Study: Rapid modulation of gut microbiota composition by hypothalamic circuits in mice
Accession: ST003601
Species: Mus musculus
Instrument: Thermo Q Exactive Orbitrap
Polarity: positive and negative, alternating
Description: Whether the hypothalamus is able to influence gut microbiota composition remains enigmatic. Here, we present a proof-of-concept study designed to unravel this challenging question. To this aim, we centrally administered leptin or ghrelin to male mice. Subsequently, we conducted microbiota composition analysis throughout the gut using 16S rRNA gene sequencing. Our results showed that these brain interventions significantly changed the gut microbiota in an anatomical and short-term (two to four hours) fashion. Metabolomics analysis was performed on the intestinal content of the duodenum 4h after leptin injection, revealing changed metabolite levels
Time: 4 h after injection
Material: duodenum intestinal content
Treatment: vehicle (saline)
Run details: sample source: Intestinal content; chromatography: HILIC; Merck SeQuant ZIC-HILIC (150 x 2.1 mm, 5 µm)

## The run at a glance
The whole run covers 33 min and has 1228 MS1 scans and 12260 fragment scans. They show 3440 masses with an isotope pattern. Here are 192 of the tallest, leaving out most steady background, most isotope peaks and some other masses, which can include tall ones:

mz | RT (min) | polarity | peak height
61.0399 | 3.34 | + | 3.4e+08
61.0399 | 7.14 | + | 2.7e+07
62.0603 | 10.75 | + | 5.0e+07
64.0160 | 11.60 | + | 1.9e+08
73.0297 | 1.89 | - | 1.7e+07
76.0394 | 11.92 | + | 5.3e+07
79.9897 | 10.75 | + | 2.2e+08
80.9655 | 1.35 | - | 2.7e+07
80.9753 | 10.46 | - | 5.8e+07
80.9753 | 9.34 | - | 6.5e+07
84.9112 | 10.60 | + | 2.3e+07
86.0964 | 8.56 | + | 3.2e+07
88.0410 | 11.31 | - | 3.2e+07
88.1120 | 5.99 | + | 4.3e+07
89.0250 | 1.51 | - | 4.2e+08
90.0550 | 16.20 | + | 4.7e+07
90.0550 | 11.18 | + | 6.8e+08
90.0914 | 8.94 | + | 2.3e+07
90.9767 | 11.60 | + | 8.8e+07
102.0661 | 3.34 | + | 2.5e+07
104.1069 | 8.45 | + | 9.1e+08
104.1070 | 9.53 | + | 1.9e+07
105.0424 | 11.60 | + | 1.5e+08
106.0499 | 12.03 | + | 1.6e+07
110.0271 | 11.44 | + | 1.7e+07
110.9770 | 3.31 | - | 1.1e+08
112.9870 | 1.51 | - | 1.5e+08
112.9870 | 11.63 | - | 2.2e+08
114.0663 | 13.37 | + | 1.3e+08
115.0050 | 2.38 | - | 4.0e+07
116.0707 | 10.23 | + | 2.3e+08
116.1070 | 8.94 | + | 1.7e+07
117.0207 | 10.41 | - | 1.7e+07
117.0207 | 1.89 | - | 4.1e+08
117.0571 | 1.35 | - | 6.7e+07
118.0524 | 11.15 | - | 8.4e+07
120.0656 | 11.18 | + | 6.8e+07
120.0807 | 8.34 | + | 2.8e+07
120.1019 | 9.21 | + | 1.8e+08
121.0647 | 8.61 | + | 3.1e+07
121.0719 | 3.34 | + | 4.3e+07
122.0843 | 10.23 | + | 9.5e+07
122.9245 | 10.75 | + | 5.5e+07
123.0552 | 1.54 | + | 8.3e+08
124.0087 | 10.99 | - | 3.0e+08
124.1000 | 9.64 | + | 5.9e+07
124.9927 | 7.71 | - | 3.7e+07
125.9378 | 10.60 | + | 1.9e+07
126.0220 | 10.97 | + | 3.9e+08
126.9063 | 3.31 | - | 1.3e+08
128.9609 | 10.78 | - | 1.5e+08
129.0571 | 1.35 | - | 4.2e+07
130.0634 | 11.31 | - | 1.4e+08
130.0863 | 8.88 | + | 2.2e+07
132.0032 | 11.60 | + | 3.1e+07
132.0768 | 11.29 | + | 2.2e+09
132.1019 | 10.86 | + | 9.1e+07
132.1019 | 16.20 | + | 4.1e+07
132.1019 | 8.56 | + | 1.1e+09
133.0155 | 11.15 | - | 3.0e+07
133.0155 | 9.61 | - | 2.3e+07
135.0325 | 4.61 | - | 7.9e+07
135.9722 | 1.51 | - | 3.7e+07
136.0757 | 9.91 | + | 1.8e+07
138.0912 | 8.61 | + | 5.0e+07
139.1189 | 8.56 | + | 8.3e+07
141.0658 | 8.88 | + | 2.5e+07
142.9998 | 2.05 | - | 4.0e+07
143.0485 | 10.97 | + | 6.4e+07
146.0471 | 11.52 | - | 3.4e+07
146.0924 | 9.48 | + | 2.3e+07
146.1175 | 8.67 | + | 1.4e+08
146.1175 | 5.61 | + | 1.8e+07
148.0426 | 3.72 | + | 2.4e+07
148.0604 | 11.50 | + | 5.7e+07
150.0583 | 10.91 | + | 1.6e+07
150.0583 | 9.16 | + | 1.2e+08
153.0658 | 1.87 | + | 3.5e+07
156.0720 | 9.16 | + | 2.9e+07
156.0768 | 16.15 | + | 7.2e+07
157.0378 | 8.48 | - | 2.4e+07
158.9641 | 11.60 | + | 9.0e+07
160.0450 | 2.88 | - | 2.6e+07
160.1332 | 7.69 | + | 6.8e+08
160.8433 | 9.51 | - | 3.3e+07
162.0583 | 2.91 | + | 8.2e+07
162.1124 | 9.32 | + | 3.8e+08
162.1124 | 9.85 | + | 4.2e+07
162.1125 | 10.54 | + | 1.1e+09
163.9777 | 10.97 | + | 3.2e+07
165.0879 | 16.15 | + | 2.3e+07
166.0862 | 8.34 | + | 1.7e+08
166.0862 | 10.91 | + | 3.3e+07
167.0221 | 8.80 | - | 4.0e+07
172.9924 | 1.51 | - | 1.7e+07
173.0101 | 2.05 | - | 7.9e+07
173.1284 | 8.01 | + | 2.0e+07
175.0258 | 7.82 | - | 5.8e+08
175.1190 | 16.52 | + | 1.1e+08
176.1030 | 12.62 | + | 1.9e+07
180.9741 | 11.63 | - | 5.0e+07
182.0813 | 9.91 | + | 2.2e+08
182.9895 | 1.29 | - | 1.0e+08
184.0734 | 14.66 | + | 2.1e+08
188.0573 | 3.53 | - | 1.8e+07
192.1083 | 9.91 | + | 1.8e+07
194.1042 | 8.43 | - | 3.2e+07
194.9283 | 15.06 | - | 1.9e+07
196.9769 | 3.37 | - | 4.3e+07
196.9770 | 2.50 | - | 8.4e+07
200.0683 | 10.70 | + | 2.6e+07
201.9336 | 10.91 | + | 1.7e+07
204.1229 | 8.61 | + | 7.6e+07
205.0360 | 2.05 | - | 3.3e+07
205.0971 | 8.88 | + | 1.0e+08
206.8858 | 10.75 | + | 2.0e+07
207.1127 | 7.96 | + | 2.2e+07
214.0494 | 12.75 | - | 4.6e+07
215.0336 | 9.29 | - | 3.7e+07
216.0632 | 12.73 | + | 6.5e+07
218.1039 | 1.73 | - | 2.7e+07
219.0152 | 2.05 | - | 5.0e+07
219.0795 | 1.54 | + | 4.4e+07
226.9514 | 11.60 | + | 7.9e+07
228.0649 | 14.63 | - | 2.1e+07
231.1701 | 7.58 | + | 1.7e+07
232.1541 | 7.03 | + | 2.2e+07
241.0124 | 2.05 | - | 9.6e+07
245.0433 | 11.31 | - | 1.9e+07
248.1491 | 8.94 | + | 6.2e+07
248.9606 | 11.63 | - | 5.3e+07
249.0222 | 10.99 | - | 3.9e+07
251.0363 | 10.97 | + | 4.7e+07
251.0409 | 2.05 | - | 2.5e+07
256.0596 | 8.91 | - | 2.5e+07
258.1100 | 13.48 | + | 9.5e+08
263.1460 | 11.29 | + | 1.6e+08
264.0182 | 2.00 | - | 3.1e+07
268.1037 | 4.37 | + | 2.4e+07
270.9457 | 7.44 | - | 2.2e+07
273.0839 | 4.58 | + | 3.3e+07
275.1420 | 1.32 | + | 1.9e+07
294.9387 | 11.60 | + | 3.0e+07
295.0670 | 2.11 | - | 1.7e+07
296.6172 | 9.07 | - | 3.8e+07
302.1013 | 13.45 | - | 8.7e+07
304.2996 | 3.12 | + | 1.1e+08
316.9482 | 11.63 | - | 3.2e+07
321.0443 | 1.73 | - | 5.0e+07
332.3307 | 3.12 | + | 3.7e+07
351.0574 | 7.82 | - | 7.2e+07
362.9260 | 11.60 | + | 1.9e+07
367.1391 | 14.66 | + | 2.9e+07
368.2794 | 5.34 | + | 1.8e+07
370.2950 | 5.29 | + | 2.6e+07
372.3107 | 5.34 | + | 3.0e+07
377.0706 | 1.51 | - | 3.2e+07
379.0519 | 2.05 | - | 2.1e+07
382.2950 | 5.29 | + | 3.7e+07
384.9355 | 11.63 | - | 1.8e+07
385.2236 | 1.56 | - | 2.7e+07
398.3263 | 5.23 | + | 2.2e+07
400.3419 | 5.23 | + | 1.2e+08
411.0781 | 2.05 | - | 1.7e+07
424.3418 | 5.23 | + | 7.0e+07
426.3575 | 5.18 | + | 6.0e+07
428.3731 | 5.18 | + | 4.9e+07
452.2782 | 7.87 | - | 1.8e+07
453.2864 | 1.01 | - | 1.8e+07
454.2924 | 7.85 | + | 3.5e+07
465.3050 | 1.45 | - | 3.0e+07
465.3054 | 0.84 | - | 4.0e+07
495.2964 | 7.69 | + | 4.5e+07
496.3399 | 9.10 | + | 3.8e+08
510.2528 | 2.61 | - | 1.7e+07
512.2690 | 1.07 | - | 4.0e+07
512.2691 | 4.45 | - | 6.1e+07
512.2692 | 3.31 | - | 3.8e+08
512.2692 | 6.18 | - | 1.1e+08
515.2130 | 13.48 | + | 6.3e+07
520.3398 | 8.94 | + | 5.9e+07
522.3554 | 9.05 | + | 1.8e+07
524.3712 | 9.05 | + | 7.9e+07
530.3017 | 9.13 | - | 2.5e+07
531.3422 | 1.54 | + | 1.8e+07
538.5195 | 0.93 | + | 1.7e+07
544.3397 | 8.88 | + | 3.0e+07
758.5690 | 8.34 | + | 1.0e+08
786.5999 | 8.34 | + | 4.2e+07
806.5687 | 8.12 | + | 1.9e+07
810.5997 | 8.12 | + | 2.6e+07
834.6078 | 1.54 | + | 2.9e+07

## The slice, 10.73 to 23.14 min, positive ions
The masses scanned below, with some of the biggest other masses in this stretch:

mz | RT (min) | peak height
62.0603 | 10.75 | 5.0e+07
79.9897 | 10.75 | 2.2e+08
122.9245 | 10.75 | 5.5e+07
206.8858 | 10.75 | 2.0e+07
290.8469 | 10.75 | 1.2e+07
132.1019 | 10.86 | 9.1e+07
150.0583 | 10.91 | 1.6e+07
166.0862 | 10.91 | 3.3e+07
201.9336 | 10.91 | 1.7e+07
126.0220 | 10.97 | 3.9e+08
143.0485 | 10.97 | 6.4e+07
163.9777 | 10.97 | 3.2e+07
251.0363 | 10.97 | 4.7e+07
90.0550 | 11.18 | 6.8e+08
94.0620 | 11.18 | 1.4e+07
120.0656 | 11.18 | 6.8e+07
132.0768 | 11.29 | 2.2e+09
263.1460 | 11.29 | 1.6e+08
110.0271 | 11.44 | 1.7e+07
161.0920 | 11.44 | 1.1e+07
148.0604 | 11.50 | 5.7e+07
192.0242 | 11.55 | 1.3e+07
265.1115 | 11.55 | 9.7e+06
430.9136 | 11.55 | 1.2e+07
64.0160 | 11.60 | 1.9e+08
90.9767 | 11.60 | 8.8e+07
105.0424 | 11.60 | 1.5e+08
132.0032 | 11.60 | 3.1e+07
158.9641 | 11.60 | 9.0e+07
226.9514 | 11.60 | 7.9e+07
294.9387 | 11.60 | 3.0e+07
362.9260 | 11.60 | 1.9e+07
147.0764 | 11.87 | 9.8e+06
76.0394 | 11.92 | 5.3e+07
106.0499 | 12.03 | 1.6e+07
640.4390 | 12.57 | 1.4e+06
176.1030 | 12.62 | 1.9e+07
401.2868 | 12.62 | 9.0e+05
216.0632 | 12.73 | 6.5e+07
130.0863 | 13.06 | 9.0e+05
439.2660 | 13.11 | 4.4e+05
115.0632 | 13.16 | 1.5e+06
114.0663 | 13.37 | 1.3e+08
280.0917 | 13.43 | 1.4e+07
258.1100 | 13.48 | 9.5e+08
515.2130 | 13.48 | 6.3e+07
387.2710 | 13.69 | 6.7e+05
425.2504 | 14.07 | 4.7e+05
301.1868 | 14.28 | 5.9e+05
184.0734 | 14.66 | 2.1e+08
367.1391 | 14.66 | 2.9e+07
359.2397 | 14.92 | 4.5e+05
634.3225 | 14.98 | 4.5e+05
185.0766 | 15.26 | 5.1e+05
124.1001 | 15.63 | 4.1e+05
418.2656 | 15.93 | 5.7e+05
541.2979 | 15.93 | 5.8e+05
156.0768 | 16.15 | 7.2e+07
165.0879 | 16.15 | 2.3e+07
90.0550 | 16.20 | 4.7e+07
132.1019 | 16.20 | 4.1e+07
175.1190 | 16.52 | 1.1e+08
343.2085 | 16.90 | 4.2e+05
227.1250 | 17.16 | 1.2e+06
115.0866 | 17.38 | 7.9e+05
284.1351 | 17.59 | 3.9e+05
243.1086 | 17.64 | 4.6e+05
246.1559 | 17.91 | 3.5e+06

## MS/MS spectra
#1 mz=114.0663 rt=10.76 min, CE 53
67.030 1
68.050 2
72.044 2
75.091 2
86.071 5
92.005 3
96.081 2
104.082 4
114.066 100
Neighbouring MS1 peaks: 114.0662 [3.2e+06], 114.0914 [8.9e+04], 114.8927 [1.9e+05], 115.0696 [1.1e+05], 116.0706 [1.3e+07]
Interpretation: Composition C4H8N3O+; not identified further.

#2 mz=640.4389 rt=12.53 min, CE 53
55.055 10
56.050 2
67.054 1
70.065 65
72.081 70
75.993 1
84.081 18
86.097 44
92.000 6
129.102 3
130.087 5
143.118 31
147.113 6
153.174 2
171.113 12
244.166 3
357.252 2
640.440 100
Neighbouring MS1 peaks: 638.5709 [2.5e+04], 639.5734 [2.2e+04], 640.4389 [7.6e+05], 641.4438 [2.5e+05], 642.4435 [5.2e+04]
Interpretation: Composition C31H58N7O7+; not identified further.
Assigned peaks: 55.055: C4H7+; 70.065: C4H8N+; 72.081: C4H10N+; 84.081: C5H10N+; 86.097: C5H12N+; 129.102: C6H13N2O+; 130.087: C6H12NO2+; 143.118: C7H15N2O+; 147.113: C6H15N2O2+; 171.113: C8H15N2O2+; 244.166: C11H22N3O3+; 640.440: C31H58N7O7+ (precursor)

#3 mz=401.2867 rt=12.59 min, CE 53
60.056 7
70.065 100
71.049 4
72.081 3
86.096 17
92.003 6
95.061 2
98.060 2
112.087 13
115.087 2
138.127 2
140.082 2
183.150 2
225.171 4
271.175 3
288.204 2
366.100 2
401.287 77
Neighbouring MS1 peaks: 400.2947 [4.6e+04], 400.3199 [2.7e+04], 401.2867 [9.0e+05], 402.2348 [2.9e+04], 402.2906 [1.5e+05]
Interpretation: Ion C18H37N6O4+, likely [M+H]+ of C18H36N6O4; structure open. Class: Polypeptides.
Assigned peaks: 70.065: C4H8N+; 71.049: C4H7O+; 86.096: C5H12N+; 112.087: C5H10N3+; 225.171: C11H21N4O+; 401.287: C18H37N6O4+ (precursor)

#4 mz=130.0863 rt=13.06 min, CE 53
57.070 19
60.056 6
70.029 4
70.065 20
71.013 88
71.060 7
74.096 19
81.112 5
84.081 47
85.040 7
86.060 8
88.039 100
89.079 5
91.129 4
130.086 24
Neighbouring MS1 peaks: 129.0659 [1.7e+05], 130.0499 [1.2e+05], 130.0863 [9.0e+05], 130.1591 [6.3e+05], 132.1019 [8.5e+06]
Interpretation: Ion C6H12NO2+, likely [M+H]+ of C6H11NO2; structure open. The spectrum may be mixed.
Assigned peaks: 57.070: C4H9+ (C2H3NO2 lost); 70.029: C3H4NO+ (C3H8O lost); 70.065: C4H8N+ (C2H4O2 lost); 71.013: C3H3O2+ (C3H9N lost); 74.096: C4H12N+ (C2O2 lost); 84.081: C5H10N+ (CH2O2 lost); 86.060: C4H8NO+ (C2H4O lost); 88.039: C3H6NO2+ (C3H6 lost); 130.086: C6H12NO2+ (precursor)

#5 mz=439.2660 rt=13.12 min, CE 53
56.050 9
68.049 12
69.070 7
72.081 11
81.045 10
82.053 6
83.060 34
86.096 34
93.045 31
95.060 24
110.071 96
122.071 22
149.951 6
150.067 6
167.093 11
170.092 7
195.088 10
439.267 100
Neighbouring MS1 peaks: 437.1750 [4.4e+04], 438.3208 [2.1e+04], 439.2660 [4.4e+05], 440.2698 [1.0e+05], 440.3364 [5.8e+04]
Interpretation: Ion C20H35N6O5+, likely [M+H]+ of C20H34N6O5; structure open.
Assigned peaks: 56.050: C3H6N+; 68.049: C4H6N+; 69.070: C5H9+; 72.081: C4H10N+; 81.045: C4H5N2+; 83.060: C4H7N2+; 86.096: C5H12N+; 93.045: C5H5N2+; 95.060: C5H7N2+; 110.071: C5H8N3+; 122.071: C6H8N3+; 150.067: C7H8N3O+; 167.093: C7H11N4O+; 170.092: C7H12N3O2+; 195.088: C8H11N4O2+; 439.267: C20H35N6O5+ (precursor)

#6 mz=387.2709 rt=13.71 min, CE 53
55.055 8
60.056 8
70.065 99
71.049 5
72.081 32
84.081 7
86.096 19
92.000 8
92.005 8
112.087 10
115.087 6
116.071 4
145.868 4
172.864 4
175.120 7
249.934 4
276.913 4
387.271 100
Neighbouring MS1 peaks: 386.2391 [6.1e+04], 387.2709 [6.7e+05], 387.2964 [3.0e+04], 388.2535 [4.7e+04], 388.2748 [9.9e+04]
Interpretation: Ion C17H35N6O4+, likely [M+H]+ of C17H34N6O4; structure open.
Assigned peaks: 55.055: C4H7+; 70.065: C4H8N+; 71.049: C4H7O+; 72.081: C4H10N+; 84.081: C5H10N+; 86.096: C5H12N+; 112.087: C5H10N3+; 115.087: C5H11N2O+; 175.120: C6H15N4O2+; 387.271: C17H35N6O4+ (precursor)

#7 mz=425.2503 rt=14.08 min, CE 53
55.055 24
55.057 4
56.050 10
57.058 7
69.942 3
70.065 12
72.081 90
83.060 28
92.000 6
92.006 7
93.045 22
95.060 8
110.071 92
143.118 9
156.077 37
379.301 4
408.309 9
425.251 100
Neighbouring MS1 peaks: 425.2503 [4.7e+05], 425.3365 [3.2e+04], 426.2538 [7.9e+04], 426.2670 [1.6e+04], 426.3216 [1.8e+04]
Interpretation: Ion C19H33N6O5+, likely [M+H]+ of C19H32N6O5; structure open. Class: Polypeptides.
Chance of each structure for C19H32N6O5 [M+H]+: CC(NC(=O)C(N)C(C)C)C(=O)NC(C(=O)NC(Cc1cnc[nH]1)C(=O)O)C(C)C (in silico): 0.11; CC(N)C(=O)NC(C(=O)NC(C(=O)NC(Cc1cnc[nH]1)C(=O)O)C(C)C)C(C)C (in silico): 0.05; something else: 0.84
Assigned peaks: 55.055: C4H7+; 56.050: C3H6N+; 70.065: C4H8N+; 72.081: C4H10N+; 83.060: C4H7N2+; 93.045: C5H5N2+; 95.060: C5H7N2+; 110.071: C5H8N3+; 143.118: C7H15N2O+; 156.077: C6H10N3O2+; 425.251: C19H33N6O5+ (precursor)

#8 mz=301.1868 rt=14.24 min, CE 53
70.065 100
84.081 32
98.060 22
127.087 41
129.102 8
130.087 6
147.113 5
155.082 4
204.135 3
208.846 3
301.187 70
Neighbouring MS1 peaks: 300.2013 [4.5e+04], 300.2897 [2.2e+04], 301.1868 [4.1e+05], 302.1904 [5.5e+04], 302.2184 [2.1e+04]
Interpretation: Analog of alanylprolyllysine (CC(N)C(=O)N1CCCC1C(=O)NC(CCCCN)C(=O)O); mass difference -14.0157, -CH2. Ion C13H25N4O4+, neutral C13H24N4O4. The link is tentative.
Assigned peaks: 70.065: C4H8N+; 84.081: C5H10N+; 98.060: C5H8NO+; 127.087: C6H11N2O+; 129.102: C6H13N2O+; 130.087: C6H12NO2+; 147.113: C6H15N2O2+; 155.082: C7H11N2O2+; 301.187: C13H25N4O4+ (precursor)

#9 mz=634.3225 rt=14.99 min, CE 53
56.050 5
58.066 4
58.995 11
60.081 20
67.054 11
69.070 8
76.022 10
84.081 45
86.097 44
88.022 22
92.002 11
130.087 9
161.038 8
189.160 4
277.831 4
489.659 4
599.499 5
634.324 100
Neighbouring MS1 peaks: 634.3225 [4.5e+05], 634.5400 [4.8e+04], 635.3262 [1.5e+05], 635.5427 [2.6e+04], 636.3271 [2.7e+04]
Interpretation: By mass alone: 130.087 C6H12NO2+, 86.097 C5H12N+, 84.081 C5H10N+, 69.070 C5H9+, 67.054 C5H7+, 60.081 C3H10N+, 58.066 C3H8N+, 56.050 C3H6N+.

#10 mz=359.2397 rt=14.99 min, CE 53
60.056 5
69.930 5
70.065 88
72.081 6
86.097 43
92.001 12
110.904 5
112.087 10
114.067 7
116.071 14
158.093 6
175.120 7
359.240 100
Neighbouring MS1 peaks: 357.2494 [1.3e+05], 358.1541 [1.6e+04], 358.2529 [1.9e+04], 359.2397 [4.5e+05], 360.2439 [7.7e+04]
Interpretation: Ion C15H31N6O4+, likely [M+H]+ of C15H30N6O4; structure open. Class: Polypeptides.
Chance of each structure for C15H30N6O4 [M+H]+: alanylleucylarginine, CC(C)CC(NC(=O)C(C)N)C(=O)NC(CCCN=C(N)N)C(=O)O: 0.07; alanylisoleucylarginine, CCC(C)C(NC(=O)C(C)N)C(=O)NC(CCCN=C(N)N)C(=O)O: 0.04; something else: 0.89
Assigned peaks: 70.065: C4H8N+; 72.081: C4H10N+; 86.097: C5H12N+; 92.001: C4N2O+•; 112.087: C5H10N3+; 114.067: C4H8N3O+; 116.071: C5H10NO2+; 158.093: C6H12N3O2+; 175.120: C6H15N4O2+; 359.240: C15H31N6O4+ (precursor)

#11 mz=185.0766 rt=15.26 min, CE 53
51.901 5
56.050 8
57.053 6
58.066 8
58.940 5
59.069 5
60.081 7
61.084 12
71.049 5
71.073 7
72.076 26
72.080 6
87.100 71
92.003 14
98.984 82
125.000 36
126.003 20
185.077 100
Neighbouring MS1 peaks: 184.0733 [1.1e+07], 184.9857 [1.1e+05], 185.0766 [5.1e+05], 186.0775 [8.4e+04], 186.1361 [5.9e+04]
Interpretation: [M]+ of C5H15NO4P: Phosphocholine, C[N+](C)(C)CCOP(=O)([O-])O. The selected precursor is its M+1 isotope peak.

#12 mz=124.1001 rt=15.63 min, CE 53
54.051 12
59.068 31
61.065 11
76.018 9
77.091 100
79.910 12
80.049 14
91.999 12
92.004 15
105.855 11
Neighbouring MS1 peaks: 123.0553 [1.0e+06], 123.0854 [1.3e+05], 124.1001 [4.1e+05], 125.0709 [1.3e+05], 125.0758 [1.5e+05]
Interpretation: By mass alone: 80.049 C5H6N+.

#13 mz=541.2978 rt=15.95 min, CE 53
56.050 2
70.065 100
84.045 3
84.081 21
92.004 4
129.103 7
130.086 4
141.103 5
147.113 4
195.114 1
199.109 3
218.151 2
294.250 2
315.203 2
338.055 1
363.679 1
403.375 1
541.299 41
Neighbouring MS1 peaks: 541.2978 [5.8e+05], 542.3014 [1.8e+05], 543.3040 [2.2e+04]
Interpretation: Composition C24H41N6O8+; not identified further. Class: Polypeptides.
Assigned peaks: 70.065: C4H8N+; 84.081: C5H10N+; 129.103: C6H13N2O+; 130.086: C6H12NO2+; 141.103: C7H13N2O+; 147.113: C6H15N2O2+; 541.299: C24H41N6O8+ (precursor)

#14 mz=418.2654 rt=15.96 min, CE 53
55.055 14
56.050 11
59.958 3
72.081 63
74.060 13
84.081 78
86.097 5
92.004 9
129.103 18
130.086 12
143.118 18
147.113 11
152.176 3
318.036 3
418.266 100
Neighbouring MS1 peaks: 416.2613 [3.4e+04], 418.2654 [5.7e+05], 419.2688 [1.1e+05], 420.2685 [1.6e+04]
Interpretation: Ion C18H36N5O6+, likely [M+H]+ of C18H35N5O6; structure open. Class: Polypeptides.
Chance of each structure for C18H35N5O6 [M+H]+: CC(NC(=O)C(N)C(C)C)C(=O)NC(C(=O)NC(CCCCN)C(=O)O)C(C)O (in silico): 0.07; CC(N)C(=O)NC(C(=O)NC(C(=O)NC(CCCCN)C(=O)O)C(C)O)C(C)C (in silico): 0.03; something else: 0.90
Assigned peaks: 55.055: C4H7+; 56.050: C3H6N+; 72.081: C4H10N+; 74.060: C3H8NO+; 84.081: C5H10N+; 86.097: C5H12N+; 129.103: C6H13N2O+; 130.086: C6H12NO2+; 143.118: C7H15N2O+; 147.113: C6H15N2O2+; 418.266: C18H36N5O6+ (precursor)

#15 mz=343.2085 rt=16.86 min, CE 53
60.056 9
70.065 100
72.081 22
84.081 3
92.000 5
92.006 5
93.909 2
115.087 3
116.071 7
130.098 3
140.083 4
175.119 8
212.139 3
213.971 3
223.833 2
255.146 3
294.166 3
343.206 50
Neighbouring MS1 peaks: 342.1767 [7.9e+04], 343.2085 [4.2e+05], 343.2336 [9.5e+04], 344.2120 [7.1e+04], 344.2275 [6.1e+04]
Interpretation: By mass alone: 116.071 C5H10NO2+, 72.081 C4H10N+, 70.065 C4H8N+.

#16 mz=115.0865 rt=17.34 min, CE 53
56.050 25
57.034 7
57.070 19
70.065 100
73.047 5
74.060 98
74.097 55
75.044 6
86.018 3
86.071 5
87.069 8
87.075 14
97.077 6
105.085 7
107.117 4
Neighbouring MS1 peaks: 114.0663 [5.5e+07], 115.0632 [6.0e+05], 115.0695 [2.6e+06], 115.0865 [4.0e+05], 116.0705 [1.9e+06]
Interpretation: Composition C5H11N2O+; not identified further.
Assigned peaks: 56.050: C3H6N+ (C2H5NO lost); 57.034: C3H5O+ (C2H6N2 lost); 57.070: C4H9+ (CH2N2O lost); 70.065: C4H8N+ (CH3NO lost); 74.060: C3H8NO+ (C2H3N lost); 97.077: C5H9N2+ (H2O lost)

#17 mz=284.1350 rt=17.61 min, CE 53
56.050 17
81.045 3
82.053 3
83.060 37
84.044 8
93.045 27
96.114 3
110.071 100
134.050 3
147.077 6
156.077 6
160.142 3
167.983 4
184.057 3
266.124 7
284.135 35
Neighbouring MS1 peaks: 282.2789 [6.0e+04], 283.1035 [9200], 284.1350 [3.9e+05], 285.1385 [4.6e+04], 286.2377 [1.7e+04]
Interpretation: Ion C11H18N5O4+, likely [M+H]+ of C11H17N5O4; structure open. Class: Carboxylic acids and derivatives.
Chance of each structure for C11H17N5O4 [M+H]+: Histidylglutamine, NC(=O)CCC(NC(=O)C(N)Cc1c[nH]cn1)C(=O)O: 0.45; something else: 0.55
Assigned peaks: 56.050: C3H6N+; 83.060: C4H7N2+; 84.044: C4H6NO+; 93.045: C5H5N2+; 110.071: C5H8N3+; 147.077: C5H11N2O3+; 156.077: C6H10N3O2+; 284.135: C11H18N5O4+ (precursor)

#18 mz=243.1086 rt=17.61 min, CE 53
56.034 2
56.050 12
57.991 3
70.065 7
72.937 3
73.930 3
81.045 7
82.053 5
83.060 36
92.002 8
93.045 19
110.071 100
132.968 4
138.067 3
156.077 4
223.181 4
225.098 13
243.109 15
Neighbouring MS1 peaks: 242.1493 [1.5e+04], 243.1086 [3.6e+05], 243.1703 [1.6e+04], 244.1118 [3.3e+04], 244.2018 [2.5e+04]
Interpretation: Composition C9H15N4O4+; not identified further. Class: Carboxylic acids and derivatives.
Assigned peaks: 56.050: C3H6N+; 70.065: C4H8N+; 81.045: C4H5N2+; 83.060: C4H7N2+; 93.045: C5H5N2+; 110.071: C5H8N3+; 225.098: C9H13N4O3+ (H2O lost); 243.109: C9H15N4O4+ (precursor)

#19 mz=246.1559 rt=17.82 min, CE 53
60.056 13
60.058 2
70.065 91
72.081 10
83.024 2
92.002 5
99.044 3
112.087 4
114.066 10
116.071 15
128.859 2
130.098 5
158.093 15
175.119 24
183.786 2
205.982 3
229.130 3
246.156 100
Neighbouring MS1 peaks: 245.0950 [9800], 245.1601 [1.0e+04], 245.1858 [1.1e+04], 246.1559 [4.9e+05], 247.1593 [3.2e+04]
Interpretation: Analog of Valylarginine (CC(C)C(N)C(=O)NC(CCCN=C(N)N)C(=O)O); mass difference -28.0313, -C2H4. Formula C9H19N5O3, [M+H]+. Treat the relationship as a lead only.
Assigned peaks: 70.065: C4H8N+; 72.081: C4H10N+; 112.087: C5H10N3+; 114.066: C4H8N3O+; 116.071: C5H10NO2+; 130.098: C5H12N3O+; 158.093: C6H12N3O2+ (C3H8N2O lost); 175.119: C6H15N4O2+ (C3H5NO lost); 229.130: C9H17N4O3+ (NH3 lost); 246.156: C9H20N5O3+ (precursor)

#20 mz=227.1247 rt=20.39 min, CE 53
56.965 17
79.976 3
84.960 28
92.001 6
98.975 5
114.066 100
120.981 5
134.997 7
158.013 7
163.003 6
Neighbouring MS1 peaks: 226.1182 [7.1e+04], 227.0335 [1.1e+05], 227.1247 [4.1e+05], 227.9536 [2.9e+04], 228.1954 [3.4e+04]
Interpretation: Composition C8H15N6O2+; not identified further.
Assigned peaks: 114.066: C4H8N3O+

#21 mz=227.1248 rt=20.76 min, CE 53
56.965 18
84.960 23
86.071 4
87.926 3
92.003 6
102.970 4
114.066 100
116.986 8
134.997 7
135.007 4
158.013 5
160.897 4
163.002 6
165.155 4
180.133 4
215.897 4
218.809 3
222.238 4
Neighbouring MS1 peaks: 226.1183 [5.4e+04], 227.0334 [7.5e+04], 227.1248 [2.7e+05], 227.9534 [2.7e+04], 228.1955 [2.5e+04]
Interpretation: [2M+H]+ of C4H7N3O; best candidate, uncertain: Creatinine, CN1CC(=O)NC1=N. This ion alone may not settle the call.
Assigned peaks: 114.066: C4H8N3O+

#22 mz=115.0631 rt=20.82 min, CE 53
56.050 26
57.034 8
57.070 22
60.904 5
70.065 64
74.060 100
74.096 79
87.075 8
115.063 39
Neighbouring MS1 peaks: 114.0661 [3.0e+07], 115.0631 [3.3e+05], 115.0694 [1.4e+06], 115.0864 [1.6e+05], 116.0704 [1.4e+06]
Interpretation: By mass alone: 74.060 C3H8NO+, 70.065 C4H8N+, 57.070 C4H9+, 57.034 C3H5O+, 56.050 C3H6N+. The spectrum may be mixed.

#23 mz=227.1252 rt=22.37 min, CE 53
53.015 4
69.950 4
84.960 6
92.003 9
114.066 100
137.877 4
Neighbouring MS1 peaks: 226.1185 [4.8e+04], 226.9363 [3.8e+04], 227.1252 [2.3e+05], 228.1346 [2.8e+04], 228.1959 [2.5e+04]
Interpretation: Composition C8H15N6O2+; not identified further.
Assigned peaks: 114.066: C4H8N3O+

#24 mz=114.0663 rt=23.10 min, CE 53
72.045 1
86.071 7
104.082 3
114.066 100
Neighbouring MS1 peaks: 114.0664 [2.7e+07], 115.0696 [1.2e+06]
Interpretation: Composition C4H8N3O+; not identified further. May be an in-source fragment.
Assigned peaks: 72.045: C3H6NO+ (CH2N2 lost); 86.071: C3H8N3+ (CO lost); 114.066: C4H8N3O+ (precursor)

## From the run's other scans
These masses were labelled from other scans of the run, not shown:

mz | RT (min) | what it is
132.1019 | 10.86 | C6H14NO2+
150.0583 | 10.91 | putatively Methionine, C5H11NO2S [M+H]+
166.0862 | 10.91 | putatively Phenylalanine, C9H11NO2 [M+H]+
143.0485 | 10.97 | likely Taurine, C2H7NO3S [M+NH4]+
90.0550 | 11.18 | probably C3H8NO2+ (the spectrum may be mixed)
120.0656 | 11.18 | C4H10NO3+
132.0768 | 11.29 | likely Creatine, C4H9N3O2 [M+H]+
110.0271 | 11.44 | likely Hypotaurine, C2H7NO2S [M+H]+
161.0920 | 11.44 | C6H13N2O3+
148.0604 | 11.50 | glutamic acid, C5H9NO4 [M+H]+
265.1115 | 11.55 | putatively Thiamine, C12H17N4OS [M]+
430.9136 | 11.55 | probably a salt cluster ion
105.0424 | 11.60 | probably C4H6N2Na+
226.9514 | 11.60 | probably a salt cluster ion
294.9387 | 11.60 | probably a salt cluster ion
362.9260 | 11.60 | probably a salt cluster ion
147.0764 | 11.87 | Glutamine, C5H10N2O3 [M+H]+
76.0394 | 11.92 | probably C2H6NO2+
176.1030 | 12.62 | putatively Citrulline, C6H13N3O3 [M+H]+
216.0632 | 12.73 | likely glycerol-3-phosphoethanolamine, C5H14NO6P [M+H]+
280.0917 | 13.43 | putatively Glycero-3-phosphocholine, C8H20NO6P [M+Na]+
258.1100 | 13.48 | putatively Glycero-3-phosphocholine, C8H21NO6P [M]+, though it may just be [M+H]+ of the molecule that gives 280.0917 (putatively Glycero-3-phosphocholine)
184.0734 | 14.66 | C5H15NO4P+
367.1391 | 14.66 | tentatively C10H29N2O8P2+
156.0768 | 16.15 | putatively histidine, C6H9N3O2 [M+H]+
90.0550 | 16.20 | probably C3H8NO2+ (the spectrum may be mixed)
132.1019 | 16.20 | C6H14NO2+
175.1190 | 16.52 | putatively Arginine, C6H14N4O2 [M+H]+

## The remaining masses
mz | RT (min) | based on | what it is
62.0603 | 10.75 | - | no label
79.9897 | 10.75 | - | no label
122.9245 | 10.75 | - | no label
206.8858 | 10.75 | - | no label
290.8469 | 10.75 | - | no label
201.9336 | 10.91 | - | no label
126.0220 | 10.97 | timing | probably [M+H]+ of the molecule that gives 143.0485 (likely Taurine)
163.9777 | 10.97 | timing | probably [M+K]+ of the molecule that gives 143.0485 (likely Taurine)
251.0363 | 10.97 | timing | probably [2M+H]+ of the molecule that gives 143.0485 (likely Taurine)
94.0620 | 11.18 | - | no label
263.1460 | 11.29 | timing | probably [2M+H]+ of the molecule that gives 132.0768 (likely Creatine)
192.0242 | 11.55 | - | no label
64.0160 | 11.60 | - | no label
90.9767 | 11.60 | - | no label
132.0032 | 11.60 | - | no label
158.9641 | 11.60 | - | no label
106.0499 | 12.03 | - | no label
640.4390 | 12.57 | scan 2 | C31H58N7O7+
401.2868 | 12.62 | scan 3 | probably C18H36N6O4 [M+H]+
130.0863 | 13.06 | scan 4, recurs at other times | probably C6H11NO2 [M+H]+ (the spectrum may be mixed) (perhaps background, or a peak's tail)
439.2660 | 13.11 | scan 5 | probably C20H34N6O5 [M+H]+
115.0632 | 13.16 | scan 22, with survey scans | probably an isotope peak of 114.0663
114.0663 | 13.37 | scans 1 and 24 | probably C4H8N3O+
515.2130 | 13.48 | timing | probably [2M+H]+ of the molecule that gives 280.0917 (putatively Glycero-3-phosphocholine)
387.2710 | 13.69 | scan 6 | probably C17H34N6O4 [M+H]+
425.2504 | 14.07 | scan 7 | probably C19H32N6O5 [M+H]+
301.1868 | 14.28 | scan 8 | C13H25N4O4+
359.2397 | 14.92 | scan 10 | probably C15H30N6O4 [M+H]+
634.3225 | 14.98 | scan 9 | no label
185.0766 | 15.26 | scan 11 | perhaps an isotope peak of C5H15NO4P+
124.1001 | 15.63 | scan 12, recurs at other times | no label (perhaps background, or a peak's tail)
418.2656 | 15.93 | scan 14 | probably C18H35N5O6 [M+H]+
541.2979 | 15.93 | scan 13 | C24H41N6O8+
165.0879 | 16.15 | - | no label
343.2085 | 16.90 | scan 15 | no label
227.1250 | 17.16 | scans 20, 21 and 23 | tentatively Creatinine, C4H7N3O [2M+H]+
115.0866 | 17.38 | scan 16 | C5H11N2O+
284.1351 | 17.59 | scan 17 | probably C11H17N5O4 [M+H]+
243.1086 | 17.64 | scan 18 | C9H15N4O4+
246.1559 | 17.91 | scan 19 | probably C9H19N5O3 [M+H]+

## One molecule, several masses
- At 10.97 min, 4 masses probably come from one molecule, likely Taurine (C2H7NO3S): 143.0485 [M+NH4]+, 126.0220 [M+H]+, 163.9777 [M+K]+ and 251.0363 [2M+H]+.
- At 11.29 min, 2 masses probably come from one molecule, likely Creatine (C4H9N3O2): 132.0768 [M+H]+ and 263.1460 [2M+H]+.
- At 13.43 min, 2 masses probably come from one molecule, putatively Glycero-3-phosphocholine (C8H20NO6P): 280.0917 [M+Na]+ and 515.2130 [2M+H]+.